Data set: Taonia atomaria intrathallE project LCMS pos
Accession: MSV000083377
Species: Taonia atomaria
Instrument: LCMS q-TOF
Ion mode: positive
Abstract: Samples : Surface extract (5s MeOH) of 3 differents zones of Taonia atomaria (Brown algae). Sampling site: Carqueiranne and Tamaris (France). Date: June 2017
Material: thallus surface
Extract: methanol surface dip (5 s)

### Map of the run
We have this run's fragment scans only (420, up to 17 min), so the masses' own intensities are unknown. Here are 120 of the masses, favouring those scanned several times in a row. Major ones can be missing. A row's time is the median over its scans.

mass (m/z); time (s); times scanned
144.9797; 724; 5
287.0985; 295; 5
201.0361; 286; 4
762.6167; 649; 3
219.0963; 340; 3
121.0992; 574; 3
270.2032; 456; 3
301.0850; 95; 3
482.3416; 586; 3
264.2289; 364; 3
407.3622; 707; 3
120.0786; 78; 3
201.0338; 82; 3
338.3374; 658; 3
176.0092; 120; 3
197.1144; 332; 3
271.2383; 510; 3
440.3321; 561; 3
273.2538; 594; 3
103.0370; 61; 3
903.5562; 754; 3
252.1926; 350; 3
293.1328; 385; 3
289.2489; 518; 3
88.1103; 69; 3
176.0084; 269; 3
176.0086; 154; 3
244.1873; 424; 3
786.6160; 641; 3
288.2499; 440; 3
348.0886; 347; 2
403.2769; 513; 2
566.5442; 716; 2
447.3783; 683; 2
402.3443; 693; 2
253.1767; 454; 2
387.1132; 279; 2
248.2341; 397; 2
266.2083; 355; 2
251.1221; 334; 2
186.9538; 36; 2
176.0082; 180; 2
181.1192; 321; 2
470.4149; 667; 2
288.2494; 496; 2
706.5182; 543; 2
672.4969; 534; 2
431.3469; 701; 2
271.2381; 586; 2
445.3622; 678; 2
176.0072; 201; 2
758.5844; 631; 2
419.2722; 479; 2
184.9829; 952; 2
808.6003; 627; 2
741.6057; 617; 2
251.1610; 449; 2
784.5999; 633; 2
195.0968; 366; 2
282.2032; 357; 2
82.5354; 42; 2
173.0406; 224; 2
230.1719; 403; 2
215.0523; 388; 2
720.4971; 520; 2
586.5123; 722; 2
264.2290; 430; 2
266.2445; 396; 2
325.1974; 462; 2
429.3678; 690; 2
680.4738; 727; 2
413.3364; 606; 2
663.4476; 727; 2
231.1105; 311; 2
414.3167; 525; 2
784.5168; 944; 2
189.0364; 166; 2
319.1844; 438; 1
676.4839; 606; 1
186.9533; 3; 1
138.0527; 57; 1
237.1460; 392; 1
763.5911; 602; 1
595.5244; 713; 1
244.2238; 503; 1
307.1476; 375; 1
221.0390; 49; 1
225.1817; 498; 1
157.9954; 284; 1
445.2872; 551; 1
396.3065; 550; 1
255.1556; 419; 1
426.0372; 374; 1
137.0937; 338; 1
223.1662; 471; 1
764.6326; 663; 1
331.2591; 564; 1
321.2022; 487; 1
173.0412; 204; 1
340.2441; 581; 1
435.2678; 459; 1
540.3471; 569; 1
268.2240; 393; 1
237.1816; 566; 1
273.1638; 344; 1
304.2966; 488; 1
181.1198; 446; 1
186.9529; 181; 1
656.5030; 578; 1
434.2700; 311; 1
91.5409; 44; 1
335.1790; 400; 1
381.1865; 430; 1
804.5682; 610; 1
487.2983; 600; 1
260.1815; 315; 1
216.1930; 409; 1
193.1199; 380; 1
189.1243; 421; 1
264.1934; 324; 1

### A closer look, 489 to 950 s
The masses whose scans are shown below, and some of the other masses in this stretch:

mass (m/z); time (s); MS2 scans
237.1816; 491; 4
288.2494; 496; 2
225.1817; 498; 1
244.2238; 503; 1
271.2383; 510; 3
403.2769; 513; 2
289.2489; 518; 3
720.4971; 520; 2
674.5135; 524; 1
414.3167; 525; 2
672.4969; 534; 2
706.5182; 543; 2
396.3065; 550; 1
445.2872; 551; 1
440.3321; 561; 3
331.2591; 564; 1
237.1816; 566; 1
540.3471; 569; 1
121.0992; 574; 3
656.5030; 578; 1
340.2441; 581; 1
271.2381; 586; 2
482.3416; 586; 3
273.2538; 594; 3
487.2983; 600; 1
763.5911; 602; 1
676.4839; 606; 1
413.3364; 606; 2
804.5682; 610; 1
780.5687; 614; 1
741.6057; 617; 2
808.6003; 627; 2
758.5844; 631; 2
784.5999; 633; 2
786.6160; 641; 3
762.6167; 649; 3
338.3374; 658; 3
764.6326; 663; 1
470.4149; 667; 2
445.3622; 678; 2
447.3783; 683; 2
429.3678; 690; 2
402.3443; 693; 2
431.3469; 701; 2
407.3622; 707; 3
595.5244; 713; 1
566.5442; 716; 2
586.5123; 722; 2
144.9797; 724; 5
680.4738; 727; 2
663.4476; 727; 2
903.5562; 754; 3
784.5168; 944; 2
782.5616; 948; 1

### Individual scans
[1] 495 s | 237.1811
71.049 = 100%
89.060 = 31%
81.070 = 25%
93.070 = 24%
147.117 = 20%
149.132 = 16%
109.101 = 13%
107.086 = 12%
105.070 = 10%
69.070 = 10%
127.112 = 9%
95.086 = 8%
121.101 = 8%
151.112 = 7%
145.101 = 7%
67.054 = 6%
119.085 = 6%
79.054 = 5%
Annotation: Composition C15H25O2+; not identified further. (p = 1.00).
Peak formulas, by exact mass: 67.054 = C5H7+; 69.070 = C5H9+; 71.049 = C4H7O+; 79.054 = C6H7+; 81.070 = C6H9+; 93.070 = C7H9+; 95.086 = C7H11+; 105.070 = C8H9+; 107.086 = C8H11+; 109.101 = C8H13+; 119.085 = C9H11+; 127.112 = C8H15O+; 147.117 = C11H15+ (loss of C4H10O2); 149.132 = C11H17+ (loss of C4H8O2); 151.112 = C10H15O+ (loss of C5H10O)

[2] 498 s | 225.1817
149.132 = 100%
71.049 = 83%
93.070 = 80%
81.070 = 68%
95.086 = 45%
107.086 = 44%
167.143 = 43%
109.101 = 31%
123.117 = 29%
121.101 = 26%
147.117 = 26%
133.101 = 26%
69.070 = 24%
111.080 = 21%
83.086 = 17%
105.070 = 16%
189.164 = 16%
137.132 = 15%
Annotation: Composition C14H25O2+; not identified further. (p = 1.00).
Peak formulas, by exact mass: 69.070 = C5H9+; 71.049 = C4H7O+; 81.070 = C6H9+; 83.086 = C6H11+; 93.070 = C7H9+; 95.086 = C7H11+; 105.070 = C8H9+; 107.086 = C8H11+; 109.101 = C8H13+; 111.080 = C7H11O+; 123.117 = C9H15+; 137.132 = C10H17+ (loss of C4H8O2); 147.117 = C11H15+; 149.132 = C11H17+ (loss of C3H8O2); 167.143 = C11H19O+ (loss of C3H6O); 189.164 = C14H21+ (loss of 2 H2O)

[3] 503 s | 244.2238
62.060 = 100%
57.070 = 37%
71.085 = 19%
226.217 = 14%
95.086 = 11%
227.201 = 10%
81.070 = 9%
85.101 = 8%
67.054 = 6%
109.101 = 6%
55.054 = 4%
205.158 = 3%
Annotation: [M+H]+ of C14H29NO2: N-lauroylethanolamine, CCCCCCCCCCCC(=O)NCCO, or an isomer much like it. (p = 0.90). Class: Organonitrogen compounds.
Peak formulas, by exact mass: 57.070 = C4H9+; 62.060 = C2H8NO+; 67.054 = C5H7+; 71.085 = C5H11+; 81.070 = C6H9+; 85.101 = C6H13+; 95.086 = C7H11+; 109.101 = C8H13+; 226.217 = C14H28NO+ (loss of H2O); 227.201 = C14H27O2+ (loss of NH3)

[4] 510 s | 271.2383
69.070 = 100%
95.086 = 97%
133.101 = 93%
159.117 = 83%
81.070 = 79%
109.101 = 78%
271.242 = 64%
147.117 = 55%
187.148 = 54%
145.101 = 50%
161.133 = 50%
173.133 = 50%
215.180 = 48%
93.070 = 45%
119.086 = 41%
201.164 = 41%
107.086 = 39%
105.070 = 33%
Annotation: Ion formula probably C20H31+. (p = 0.80).
Peak formulas, by exact mass: 69.070 = C5H9+; 81.070 = C6H9+; 93.070 = C7H9+; 95.086 = C7H11+; 105.070 = C8H9+; 107.086 = C8H11+; 109.101 = C8H13+; 119.086 = C9H11+; 133.101 = C10H13+; 145.101 = C11H13+; 147.117 = C11H15+; 159.117 = C12H15+; 161.133 = C12H17+; 173.133 = C13H17+ (loss of C7H14); 187.148 = C14H19+ (loss of C6H12); 201.164 = C15H21+ (loss of C5H10); 215.180 = C16H23+ (loss of C4H8); 271.242 = C20H31+ precursor

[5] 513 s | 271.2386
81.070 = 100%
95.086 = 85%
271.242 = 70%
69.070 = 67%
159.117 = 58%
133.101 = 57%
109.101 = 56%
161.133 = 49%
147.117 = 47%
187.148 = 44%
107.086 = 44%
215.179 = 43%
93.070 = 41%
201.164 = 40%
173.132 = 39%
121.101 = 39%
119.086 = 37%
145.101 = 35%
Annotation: Ion formula probably C20H31+. (p = 0.80).
Peak formulas, by exact mass: 69.070 = C5H9+; 81.070 = C6H9+; 93.070 = C7H9+; 95.086 = C7H11+; 107.086 = C8H11+; 109.101 = C8H13+; 119.086 = C9H11+; 133.101 = C10H13+; 145.101 = C11H13+; 147.117 = C11H15+; 159.117 = C12H15+; 161.133 = C12H17+; 173.132 = C13H17+ (loss of C7H14); 187.148 = C14H19+ (loss of C6H12); 201.164 = C15H21+ (loss of C5H10); 215.179 = C16H23+ (loss of C4H8); 271.242 = C20H31+ precursor

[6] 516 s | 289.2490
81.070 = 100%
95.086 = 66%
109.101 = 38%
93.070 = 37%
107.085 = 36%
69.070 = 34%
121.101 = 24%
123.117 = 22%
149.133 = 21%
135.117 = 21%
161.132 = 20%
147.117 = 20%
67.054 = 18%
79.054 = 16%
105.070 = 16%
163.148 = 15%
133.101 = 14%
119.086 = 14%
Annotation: Likely formula C20H34O2 ([M+H-H2O]+, ion C20H33O+). This scan alone may not settle the call. (p = 0.72).
Peak formulas, by exact mass: 67.054 = C5H7+; 69.070 = C5H9+; 79.054 = C6H7+; 81.070 = C6H9+; 93.070 = C7H9+; 95.086 = C7H11+; 105.070 = C8H9+; 107.085 = C8H11+; 109.101 = C8H13+; 119.086 = C9H11+; 123.117 = C9H15+; 133.101 = C10H13+; 135.117 = C10H15+; 147.117 = C11H15+; 149.133 = C11H17+; 161.132 = C12H17+; 163.148 = C12H19+

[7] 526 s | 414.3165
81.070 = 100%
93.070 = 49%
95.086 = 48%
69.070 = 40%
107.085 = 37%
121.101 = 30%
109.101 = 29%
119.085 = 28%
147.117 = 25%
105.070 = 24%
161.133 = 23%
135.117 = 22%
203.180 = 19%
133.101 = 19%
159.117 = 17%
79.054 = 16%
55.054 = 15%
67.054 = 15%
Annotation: Likely formula C23H40O5 ([M+NH4]+, ion C23H44NO5+). (p = 0.96).
Peak formulas, by exact mass: 55.054 = C4H7+; 67.054 = C5H7+; 69.070 = C5H9+; 79.054 = C6H7+; 81.070 = C6H9+; 93.070 = C7H9+; 95.086 = C7H11+; 105.070 = C8H9+; 107.085 = C8H11+; 109.101 = C8H13+; 119.085 = C9H11+; 133.101 = C10H13+; 135.117 = C10H15+; 147.117 = C11H15+; 159.117 = C12H15+; 161.133 = C12H17+; 203.180 = C15H23+

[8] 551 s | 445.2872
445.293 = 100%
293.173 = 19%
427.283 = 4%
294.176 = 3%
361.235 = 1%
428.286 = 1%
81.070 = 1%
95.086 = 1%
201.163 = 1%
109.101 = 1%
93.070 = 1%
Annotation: Likely formula C25H42O5 ([M+Na]+, ion C25H42NaO5+). This scan alone may not settle the call. (p = 0.75).
Peak formulas, by exact mass: 81.070 = C6H9+; 293.173 = C15H26NaO4+; 361.235 = C20H34NaO4+ (loss of C5H8O); 427.283 = C25H40NaO4+ (loss of H2O); 445.293 = C25H42NaO5+ precursor

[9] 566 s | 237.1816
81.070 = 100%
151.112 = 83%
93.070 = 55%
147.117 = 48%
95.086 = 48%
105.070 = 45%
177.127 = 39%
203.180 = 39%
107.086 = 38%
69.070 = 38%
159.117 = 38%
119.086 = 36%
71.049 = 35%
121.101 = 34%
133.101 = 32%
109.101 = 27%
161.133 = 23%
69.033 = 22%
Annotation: Ion formula probably C15H25O2+. (p = 0.66).
Peak formulas, by exact mass: 69.033 = C4H5O+; 69.070 = C5H9+; 71.049 = C4H7O+; 81.070 = C6H9+; 93.070 = C7H9+; 95.086 = C7H11+; 105.070 = C8H9+; 107.086 = C8H11+; 109.101 = C8H13+; 119.086 = C9H11+; 133.101 = C10H13+; 147.117 = C11H15+ (loss of C4H10O2); 151.112 = C10H15O+ (loss of C5H10O); 159.117 = C12H15+; 161.133 = C12H17+ (loss of C3H8O2); 177.127 = C12H17O+ (loss of C3H8O)

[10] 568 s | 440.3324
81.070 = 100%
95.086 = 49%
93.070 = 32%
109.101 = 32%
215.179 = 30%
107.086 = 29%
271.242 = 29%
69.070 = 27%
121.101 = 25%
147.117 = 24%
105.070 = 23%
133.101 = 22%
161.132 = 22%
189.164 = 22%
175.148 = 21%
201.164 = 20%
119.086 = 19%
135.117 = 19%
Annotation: Likely formula C25H42O5 ([M+NH4]+, ion C25H46NO5+). This ion alone may not settle the call. (p = 0.71).
Peak formulas, by exact mass: 69.070 = C5H9+; 81.070 = C6H9+; 93.070 = C7H9+; 95.086 = C7H11+; 105.070 = C8H9+; 107.086 = C8H11+; 109.101 = C8H13+; 119.086 = C9H11+; 133.101 = C10H13+; 135.117 = C10H15+; 147.117 = C11H15+; 161.132 = C12H17+; 175.148 = C13H19+; 189.164 = C14H21+; 201.164 = C15H21+; 215.179 = C16H23+

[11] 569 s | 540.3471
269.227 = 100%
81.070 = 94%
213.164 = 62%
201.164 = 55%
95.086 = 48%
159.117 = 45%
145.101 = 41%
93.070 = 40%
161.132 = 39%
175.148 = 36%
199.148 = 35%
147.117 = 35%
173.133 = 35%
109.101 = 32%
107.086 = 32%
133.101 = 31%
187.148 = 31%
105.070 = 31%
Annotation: Likely formula C29H46O8 ([M+NH4]+, ion C29H50NO8+). (p = 0.97). Class: Prenol lipids.
Peak formulas, by exact mass: 81.070 = C6H9+; 93.070 = C7H9+; 95.086 = C7H11+; 105.070 = C8H9+; 107.086 = C8H11+; 109.101 = C8H13+; 133.101 = C10H13+; 145.101 = C11H13+; 147.117 = C11H15+; 159.117 = C12H15+; 161.132 = C12H17+; 173.133 = C13H17+; 175.148 = C13H19+; 187.148 = C14H19+; 199.148 = C15H19+; 201.164 = C15H21+; 213.164 = C16H21+; 269.227 = C20H29+

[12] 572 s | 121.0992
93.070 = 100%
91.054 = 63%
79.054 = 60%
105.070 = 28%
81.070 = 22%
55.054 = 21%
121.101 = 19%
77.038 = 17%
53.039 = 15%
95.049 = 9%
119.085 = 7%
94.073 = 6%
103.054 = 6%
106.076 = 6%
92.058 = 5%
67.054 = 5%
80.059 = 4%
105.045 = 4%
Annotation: Ion formula probably C9H13+. This scan alone may not settle the call. (p = 0.80).
Peak formulas, by exact mass: 53.039 = C4H5+ (loss of C5H8); 55.054 = C4H7+ (loss of C5H6); 67.054 = C5H7+ (loss of C4H6); 77.038 = C6H5+ (loss of C3H8); 79.054 = C6H7+ (loss of C3H6); 81.070 = C6H9+ (loss of C3H4); 91.054 = C7H7+ (loss of C2H6); 93.070 = C7H9+ (loss of C2H4); 105.070 = C8H9+ (loss of CH4)

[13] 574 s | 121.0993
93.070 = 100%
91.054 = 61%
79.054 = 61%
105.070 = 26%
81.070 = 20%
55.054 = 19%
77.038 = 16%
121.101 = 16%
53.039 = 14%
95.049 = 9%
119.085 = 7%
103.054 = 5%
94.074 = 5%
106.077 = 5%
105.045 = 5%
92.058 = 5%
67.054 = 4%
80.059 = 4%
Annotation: Ion formula probably C9H13+. This scan alone may not settle the call. (p = 0.77).
Peak formulas, by exact mass: 53.039 = C4H5+ (loss of C5H8); 55.054 = C4H7+ (loss of C5H6); 67.054 = C5H7+ (loss of C4H6); 77.038 = C6H5+ (loss of C3H8); 79.054 = C6H7+ (loss of C3H6); 81.070 = C6H9+ (loss of C3H4); 91.054 = C7H7+ (loss of C2H6); 93.070 = C7H9+ (loss of C2H4); 105.070 = C8H9+ (loss of CH4)

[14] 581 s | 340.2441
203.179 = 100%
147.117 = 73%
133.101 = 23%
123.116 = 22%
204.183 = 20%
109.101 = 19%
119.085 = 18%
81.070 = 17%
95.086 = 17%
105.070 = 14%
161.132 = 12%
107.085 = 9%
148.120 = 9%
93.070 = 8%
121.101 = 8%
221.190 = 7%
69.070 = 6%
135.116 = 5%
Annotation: Likely formula C19H30O4 ([M+NH4]+, ion C19H34NO4+). (p = 0.99).
Peak formulas, by exact mass: 69.070 = C5H9+; 81.070 = C6H9+; 93.070 = C7H9+; 95.086 = C7H11+; 105.070 = C8H9+; 107.085 = C8H11+; 109.101 = C8H13+; 119.085 = C9H11+; 123.116 = C9H15+; 133.101 = C10H13+; 135.116 = C10H15+; 147.117 = C11H15+; 161.132 = C12H17+; 203.179 = C15H23+; 221.190 = C15H25O+

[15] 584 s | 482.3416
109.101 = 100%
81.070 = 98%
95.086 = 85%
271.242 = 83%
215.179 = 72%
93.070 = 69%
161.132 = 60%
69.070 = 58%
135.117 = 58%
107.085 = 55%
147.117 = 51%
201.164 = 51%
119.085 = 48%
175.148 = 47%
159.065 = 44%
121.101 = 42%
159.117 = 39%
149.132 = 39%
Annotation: Likely formula C27H44O6 ([M+NH4]+, ion C27H48NO6+). (p = 0.95). Class: Prenol lipids.
Peak formulas, by exact mass: 69.070 = C5H9+; 81.070 = C6H9+; 93.070 = C7H9+; 95.086 = C7H11+; 107.085 = C8H11+; 109.101 = C8H13+; 119.085 = C9H11+; 135.117 = C10H15+; 147.117 = C11H15+; 149.132 = C11H17+; 159.065 = C7H11O4+; 159.117 = C12H15+; 161.132 = C12H17+; 175.148 = C13H19+; 201.164 = C15H21+; 215.179 = C16H23+; 271.242 = C20H31+

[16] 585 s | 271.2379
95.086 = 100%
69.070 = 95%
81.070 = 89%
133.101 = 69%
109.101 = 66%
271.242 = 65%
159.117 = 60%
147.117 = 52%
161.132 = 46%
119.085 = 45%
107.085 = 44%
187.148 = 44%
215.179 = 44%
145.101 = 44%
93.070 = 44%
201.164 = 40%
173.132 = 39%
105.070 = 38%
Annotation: Ion formula probably C20H31+. (p = 0.80).
Peak formulas, by exact mass: 69.070 = C5H9+; 81.070 = C6H9+; 93.070 = C7H9+; 95.086 = C7H11+; 105.070 = C8H9+; 107.085 = C8H11+; 109.101 = C8H13+; 119.085 = C9H11+; 133.101 = C10H13+; 145.101 = C11H13+; 147.117 = C11H15+; 159.117 = C12H15+; 161.132 = C12H17+; 173.132 = C13H17+ (loss of C7H14); 187.148 = C14H19+ (loss of C6H12); 201.164 = C15H21+ (loss of C5H10); 215.179 = C16H23+ (loss of C4H8); 271.242 = C20H31+ precursor

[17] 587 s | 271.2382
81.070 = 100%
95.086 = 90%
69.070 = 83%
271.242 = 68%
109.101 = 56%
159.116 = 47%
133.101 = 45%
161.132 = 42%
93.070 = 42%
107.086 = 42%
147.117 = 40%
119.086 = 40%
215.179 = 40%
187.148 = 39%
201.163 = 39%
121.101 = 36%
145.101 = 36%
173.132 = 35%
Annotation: Ion formula probably C20H31+. (p = 0.80).
Peak formulas, by exact mass: 69.070 = C5H9+; 81.070 = C6H9+; 93.070 = C7H9+; 95.086 = C7H11+; 107.086 = C8H11+; 109.101 = C8H13+; 119.086 = C9H11+; 133.101 = C10H13+; 145.101 = C11H13+; 147.117 = C11H15+; 159.116 = C12H15+; 161.132 = C12H17+; 173.132 = C13H17+ (loss of C7H14); 187.148 = C14H19+ (loss of C6H12); 201.163 = C15H21+ (loss of C5H10); 215.179 = C16H23+ (loss of C4H8); 271.242 = C20H31+ precursor

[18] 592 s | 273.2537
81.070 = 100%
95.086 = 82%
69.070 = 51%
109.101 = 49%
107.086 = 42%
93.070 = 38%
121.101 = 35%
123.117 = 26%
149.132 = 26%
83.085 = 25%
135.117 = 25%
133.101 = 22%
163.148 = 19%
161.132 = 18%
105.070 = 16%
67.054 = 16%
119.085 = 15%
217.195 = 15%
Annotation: Composition C20H33+; not identified further. (p = 1.00).
Peak formulas, by exact mass: 67.054 = C5H7+; 69.070 = C5H9+; 81.070 = C6H9+; 83.085 = C6H11+; 93.070 = C7H9+; 95.086 = C7H11+; 105.070 = C8H9+; 107.086 = C8H11+; 109.101 = C8H13+; 119.085 = C9H11+; 123.117 = C9H15+; 133.101 = C10H13+; 135.117 = C10H15+; 149.132 = C11H17+; 161.132 = C12H17+; 163.148 = C12H19+; 217.195 = C16H25+ (loss of C4H8)

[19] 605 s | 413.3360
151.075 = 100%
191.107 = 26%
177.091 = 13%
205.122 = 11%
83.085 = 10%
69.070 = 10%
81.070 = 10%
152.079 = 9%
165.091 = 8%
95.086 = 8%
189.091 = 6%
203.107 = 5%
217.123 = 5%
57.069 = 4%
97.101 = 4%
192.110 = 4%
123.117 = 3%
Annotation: [M+H]+ of C28H44O2; a weak lead is CC(C)=CCCC(C)CCCC(C)=CCCC1(C)CCc2cc(O)c(C)c(C)c2O1 or something close to it. (p = 0.52). Class: Prenol lipids.
Candidates for C28H44O2 [M+H]+, with the chance of each: CC(C)=CCCC(C)CCCC(C)=CCCC1(C)CCc2cc(O)c(C)c(C)c2O1, p=0.37; CC(=CCCC1(C)CCc2c(C)c(O)cc(C)c2O1)CCC=C(C)CCCC(C)C, p=0.20; C=CC(C(C)CCC=C(C)CCCC(C)C)C1(C)CCc2c(C)c(O)cc(C)c2O1, p=0.03; something else, p=0.40
Peak formulas, by exact mass: 69.070 = C5H9+; 81.070 = C6H9+; 83.085 = C6H11+; 95.086 = C7H11+; 151.075 = C9H11O2+; 165.091 = C10H13O2+; 177.091 = C11H13O2+; 189.091 = C12H13O2+; 191.107 = C12H15O2+; 203.107 = C13H15O2+; 205.122 = C13H17O2+; 217.123 = C14H17O2+

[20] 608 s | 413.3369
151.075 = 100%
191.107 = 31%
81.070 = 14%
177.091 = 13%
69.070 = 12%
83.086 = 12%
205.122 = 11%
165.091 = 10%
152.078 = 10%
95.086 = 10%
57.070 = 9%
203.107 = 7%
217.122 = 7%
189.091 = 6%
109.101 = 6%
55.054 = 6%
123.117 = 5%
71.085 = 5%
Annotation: [M+H]+ of C28H44O2; a weak lead is CC(C)=CCCC(C)CCCC(C)=CCCC1(C)CCc2cc(O)c(C)c(C)c2O1 or something close to it. (p = 0.51). Class: Prenol lipids.
Candidates for C28H44O2 [M+H]+, with the chance of each: CC(C)=CCCC(C)CCCC(C)=CCCC1(C)CCc2cc(O)c(C)c(C)c2O1, p=0.31; CC(=CCCC1(C)CCc2c(C)c(O)cc(C)c2O1)CCC=C(C)CCCC(C)C, p=0.18; C=CC(C(C)CCC=C(C)CCCC(C)C)C1(C)CCc2c(C)c(O)cc(C)c2O1, p=0.04; something else, p=0.47
Peak formulas, by exact mass: 55.054 = C4H7+; 57.070 = C4H9+; 69.070 = C5H9+; 71.085 = C5H11+; 81.070 = C6H9+; 83.086 = C6H11+; 95.086 = C7H11+; 109.101 = C8H13+; 123.117 = C9H15+; 151.075 = C9H11O2+; 165.091 = C10H13O2+; 177.091 = C11H13O2+; 189.091 = C12H13O2+; 191.107 = C12H15O2+; 203.107 = C13H15O2+; 205.122 = C13H17O2+; 217.122 = C14H17O2+

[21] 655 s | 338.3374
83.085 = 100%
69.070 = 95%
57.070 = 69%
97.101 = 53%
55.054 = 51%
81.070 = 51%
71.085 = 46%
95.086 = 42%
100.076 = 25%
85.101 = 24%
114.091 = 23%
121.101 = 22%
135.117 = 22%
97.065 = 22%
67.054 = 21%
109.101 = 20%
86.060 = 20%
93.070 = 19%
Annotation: A weak lead: FA 22:1 amide, C22H43NO, [M+H]+. (p = 0.51).
Peak formulas, by exact mass: 55.054 = C4H7+; 57.070 = C4H9+; 67.054 = C5H7+; 69.070 = C5H9+; 71.085 = C5H11+; 81.070 = C6H9+; 83.085 = C6H11+; 85.101 = C6H13+; 86.060 = C4H8NO+; 93.070 = C7H9+; 95.086 = C7H11+; 97.065 = C6H9O+; 97.101 = C7H13+; 100.076 = C5H10NO+; 109.101 = C8H13+; 114.091 = C6H12NO+; 135.117 = C10H15+

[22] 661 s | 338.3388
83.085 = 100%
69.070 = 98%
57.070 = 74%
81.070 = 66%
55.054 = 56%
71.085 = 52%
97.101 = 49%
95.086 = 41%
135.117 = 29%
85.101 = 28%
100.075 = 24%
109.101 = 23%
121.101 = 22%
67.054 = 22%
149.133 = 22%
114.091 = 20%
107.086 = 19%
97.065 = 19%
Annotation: A weak lead: FA 22:1 amide, C22H43NO, [M+H]+. (p = 0.51).
Peak formulas, by exact mass: 55.054 = C4H7+; 57.070 = C4H9+; 67.054 = C5H7+; 69.070 = C5H9+; 71.085 = C5H11+; 81.070 = C6H9+; 83.085 = C6H11+; 85.101 = C6H13+; 95.086 = C7H11+; 97.065 = C6H9O+; 97.101 = C7H13+; 100.075 = C5H10NO+; 107.086 = C8H11+; 109.101 = C8H13+; 114.091 = C6H12NO+; 135.117 = C10H15+; 149.133 = C11H17+

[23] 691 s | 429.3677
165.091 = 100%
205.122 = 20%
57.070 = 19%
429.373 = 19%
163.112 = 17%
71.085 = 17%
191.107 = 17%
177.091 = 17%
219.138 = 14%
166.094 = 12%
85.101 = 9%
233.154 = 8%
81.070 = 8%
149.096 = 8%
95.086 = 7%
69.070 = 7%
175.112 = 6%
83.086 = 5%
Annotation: Composition C29H49O2+; not identified further. (p = 0.99). Class: Prenol lipids.
Candidates, with the chance of each: Cc1c(C)c2c(c(C)c1O)C=CC(C)(CCCC(C)CCCC(C)CCCC(C)C)O2 as [M+H]+, p=0.12; Tocopherylquinone, CC1=C(C)C(=O)C(CCC(C)(O)CCCC(C)CCCC(C)CCCC(C)C)=C(C)C1=O as [M+H-H2O]+, p=0.09; Cc1c(C)c2c(c(C)c1O)CCC(C)(CCCC(C)CCCC(C)CCCC(C)(C)O)O2 as [M+H-H2O]+, p=0.04; 13-hydroxy-alpha-tocopherol, Cc1c(C)c2c(c(C)c1O)CCC(C)(CCCC(C)CCCC(C)CCCC(C)CO)O2 as [M+H-H2O]+, p=0.03; something else, p=0.72
Peak formulas, by exact mass: 57.070 = C4H9+; 69.070 = C5H9+; 71.085 = C5H11+; 81.070 = C6H9+; 83.086 = C6H11+; 85.101 = C6H13+; 95.086 = C7H11+; 149.096 = C10H13O+; 163.112 = C11H15O+; 165.091 = C10H13O2+; 175.112 = C12H15O+; 177.091 = C11H13O2+; 191.107 = C12H15O2+; 205.122 = C13H17O2+; 219.138 = C14H19O2+; 233.154 = C15H21O2+; 429.373 = C29H49O2+ precursor

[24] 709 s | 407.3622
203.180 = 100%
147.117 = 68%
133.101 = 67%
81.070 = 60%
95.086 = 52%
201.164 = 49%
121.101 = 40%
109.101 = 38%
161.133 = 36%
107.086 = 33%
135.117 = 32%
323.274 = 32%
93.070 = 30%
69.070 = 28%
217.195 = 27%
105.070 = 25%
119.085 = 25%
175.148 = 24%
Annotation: Composition C30H47+; not identified further. (p = 1.00).
Candidates for C30H50O2 [M+H-2H2O]+, with the chance of each: Betulin, C=C(C)C1CCC2(CO)CCC3(C)C(CCC4C5(C)CCC(O)C(C)(C)C5CCC43C)C12, p=0.06; Faradiol, CC1=CCC2(C)C(O)CC3(C)C(CCC4C5(C)CCC(O)C(C)(C)C5CCC43C)C2C1C, p=0.04; something else, p=0.90
Peak formulas, by exact mass: 69.070 = C5H9+; 81.070 = C6H9+; 93.070 = C7H9+; 95.086 = C7H11+; 105.070 = C8H9+; 107.086 = C8H11+; 109.101 = C8H13+; 119.085 = C9H11+; 133.101 = C10H13+; 135.117 = C10H15+; 147.117 = C11H15+; 161.133 = C12H17+; 175.148 = C13H19+; 201.164 = C15H21+; 203.180 = C15H23+; 217.195 = C16H25+; 323.274 = C24H35+ (loss of C6H12)

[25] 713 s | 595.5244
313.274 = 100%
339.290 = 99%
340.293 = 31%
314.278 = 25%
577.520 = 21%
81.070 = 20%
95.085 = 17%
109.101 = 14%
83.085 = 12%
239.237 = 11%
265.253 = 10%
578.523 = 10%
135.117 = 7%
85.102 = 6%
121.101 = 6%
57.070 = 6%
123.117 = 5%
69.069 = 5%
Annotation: Ion formula probably C37H71O5+.
Peak formulas, by exact mass: 57.070 = C4H9+; 69.069 = C5H9+; 81.070 = C6H9+; 83.085 = C6H11+; 85.102 = C6H13+; 95.085 = C7H11+; 109.101 = C8H13+; 123.117 = C9H15+; 135.117 = C10H15+; 239.237 = C16H31O+; 265.253 = C18H33O+; 313.274 = C19H37O3+; 339.290 = C21H39O3+; 577.520 = C37H69O4+ (loss of H2O)

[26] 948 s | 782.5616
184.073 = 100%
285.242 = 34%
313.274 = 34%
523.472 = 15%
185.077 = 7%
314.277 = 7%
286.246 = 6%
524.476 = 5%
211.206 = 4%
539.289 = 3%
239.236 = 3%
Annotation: A weak lead: PC 36:4, C44H80NO8P, [M+H]+. (p = 0.58).
Peak formulas, by exact mass: 184.073 = C5H15NO4P+; 285.242 = C17H33O3+; 313.274 = C19H37O3+; 523.472 = C33H63O4+

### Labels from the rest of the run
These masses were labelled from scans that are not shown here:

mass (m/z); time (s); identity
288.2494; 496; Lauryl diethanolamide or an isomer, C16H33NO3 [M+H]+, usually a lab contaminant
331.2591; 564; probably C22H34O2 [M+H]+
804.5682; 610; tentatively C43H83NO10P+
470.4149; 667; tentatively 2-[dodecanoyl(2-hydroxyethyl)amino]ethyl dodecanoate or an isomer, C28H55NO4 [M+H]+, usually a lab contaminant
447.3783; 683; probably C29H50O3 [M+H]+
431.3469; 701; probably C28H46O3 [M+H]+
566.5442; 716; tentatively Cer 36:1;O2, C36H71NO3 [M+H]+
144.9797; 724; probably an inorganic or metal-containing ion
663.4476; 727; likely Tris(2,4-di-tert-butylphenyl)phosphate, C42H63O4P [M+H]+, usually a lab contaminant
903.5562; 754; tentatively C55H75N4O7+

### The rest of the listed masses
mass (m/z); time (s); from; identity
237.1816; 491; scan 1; C15H25O2+
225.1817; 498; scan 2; C14H25O2+
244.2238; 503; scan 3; N-lauroylethanolamine or an isomer, C14H29NO2 [M+H]+
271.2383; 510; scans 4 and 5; tentatively C20H31+
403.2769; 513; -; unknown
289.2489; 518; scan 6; probably C20H34O2 [M+H-H2O]+
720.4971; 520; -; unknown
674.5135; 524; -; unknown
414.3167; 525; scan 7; probably C23H40O5 [M+NH4]+
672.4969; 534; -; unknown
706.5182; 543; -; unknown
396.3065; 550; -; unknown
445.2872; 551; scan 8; probably C25H42O5 [M+Na]+
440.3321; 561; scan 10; probably C25H42O5 [M+NH4]+
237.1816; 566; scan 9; tentatively C15H25O2+
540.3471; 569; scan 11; probably C29H46O8 [M+NH4]+
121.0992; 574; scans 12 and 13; tentatively C9H13+
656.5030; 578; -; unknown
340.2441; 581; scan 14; probably C19H30O4 [M+NH4]+
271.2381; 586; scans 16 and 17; tentatively C20H31+
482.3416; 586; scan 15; probably C27H44O6 [M+NH4]+
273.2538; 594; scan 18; C20H33+
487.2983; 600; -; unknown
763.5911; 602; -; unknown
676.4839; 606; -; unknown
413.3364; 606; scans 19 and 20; tentatively CC(C)=CCCC(C)CCCC(C)=CCCC1(C)CCc2cc(O)c(C)c(C)c2O1 or an isomer, C28H44O2 [M+H]+
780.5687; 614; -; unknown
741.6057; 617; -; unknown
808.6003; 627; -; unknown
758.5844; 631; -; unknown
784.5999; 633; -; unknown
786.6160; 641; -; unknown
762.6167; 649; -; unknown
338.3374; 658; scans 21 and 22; tentatively FA 22:1 amide, C22H43NO [M+H]+, usually a lab contaminant
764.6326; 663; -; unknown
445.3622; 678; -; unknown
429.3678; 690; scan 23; C29H49O2+
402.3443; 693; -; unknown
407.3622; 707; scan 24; C30H47+
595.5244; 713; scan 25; tentatively C37H71O5+
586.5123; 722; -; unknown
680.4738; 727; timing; probably [M+NH4]+ of the molecule that gives 663.4476 (likely Tris(2,4-di-tert-butylphenyl)phosphate), usually a lab contaminant
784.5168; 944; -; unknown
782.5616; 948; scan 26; tentatively PC 36:4, C44H80NO8P [M+H]+

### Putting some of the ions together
- At 727 s, 2 masses probably come from one molecule, likely Tris(2,4-di-tert-butylphenyl)phosphate (C42H63O4P), usually a lab contaminant: 663.4476 [M+H]+ and 680.4738 [M+NH4]+.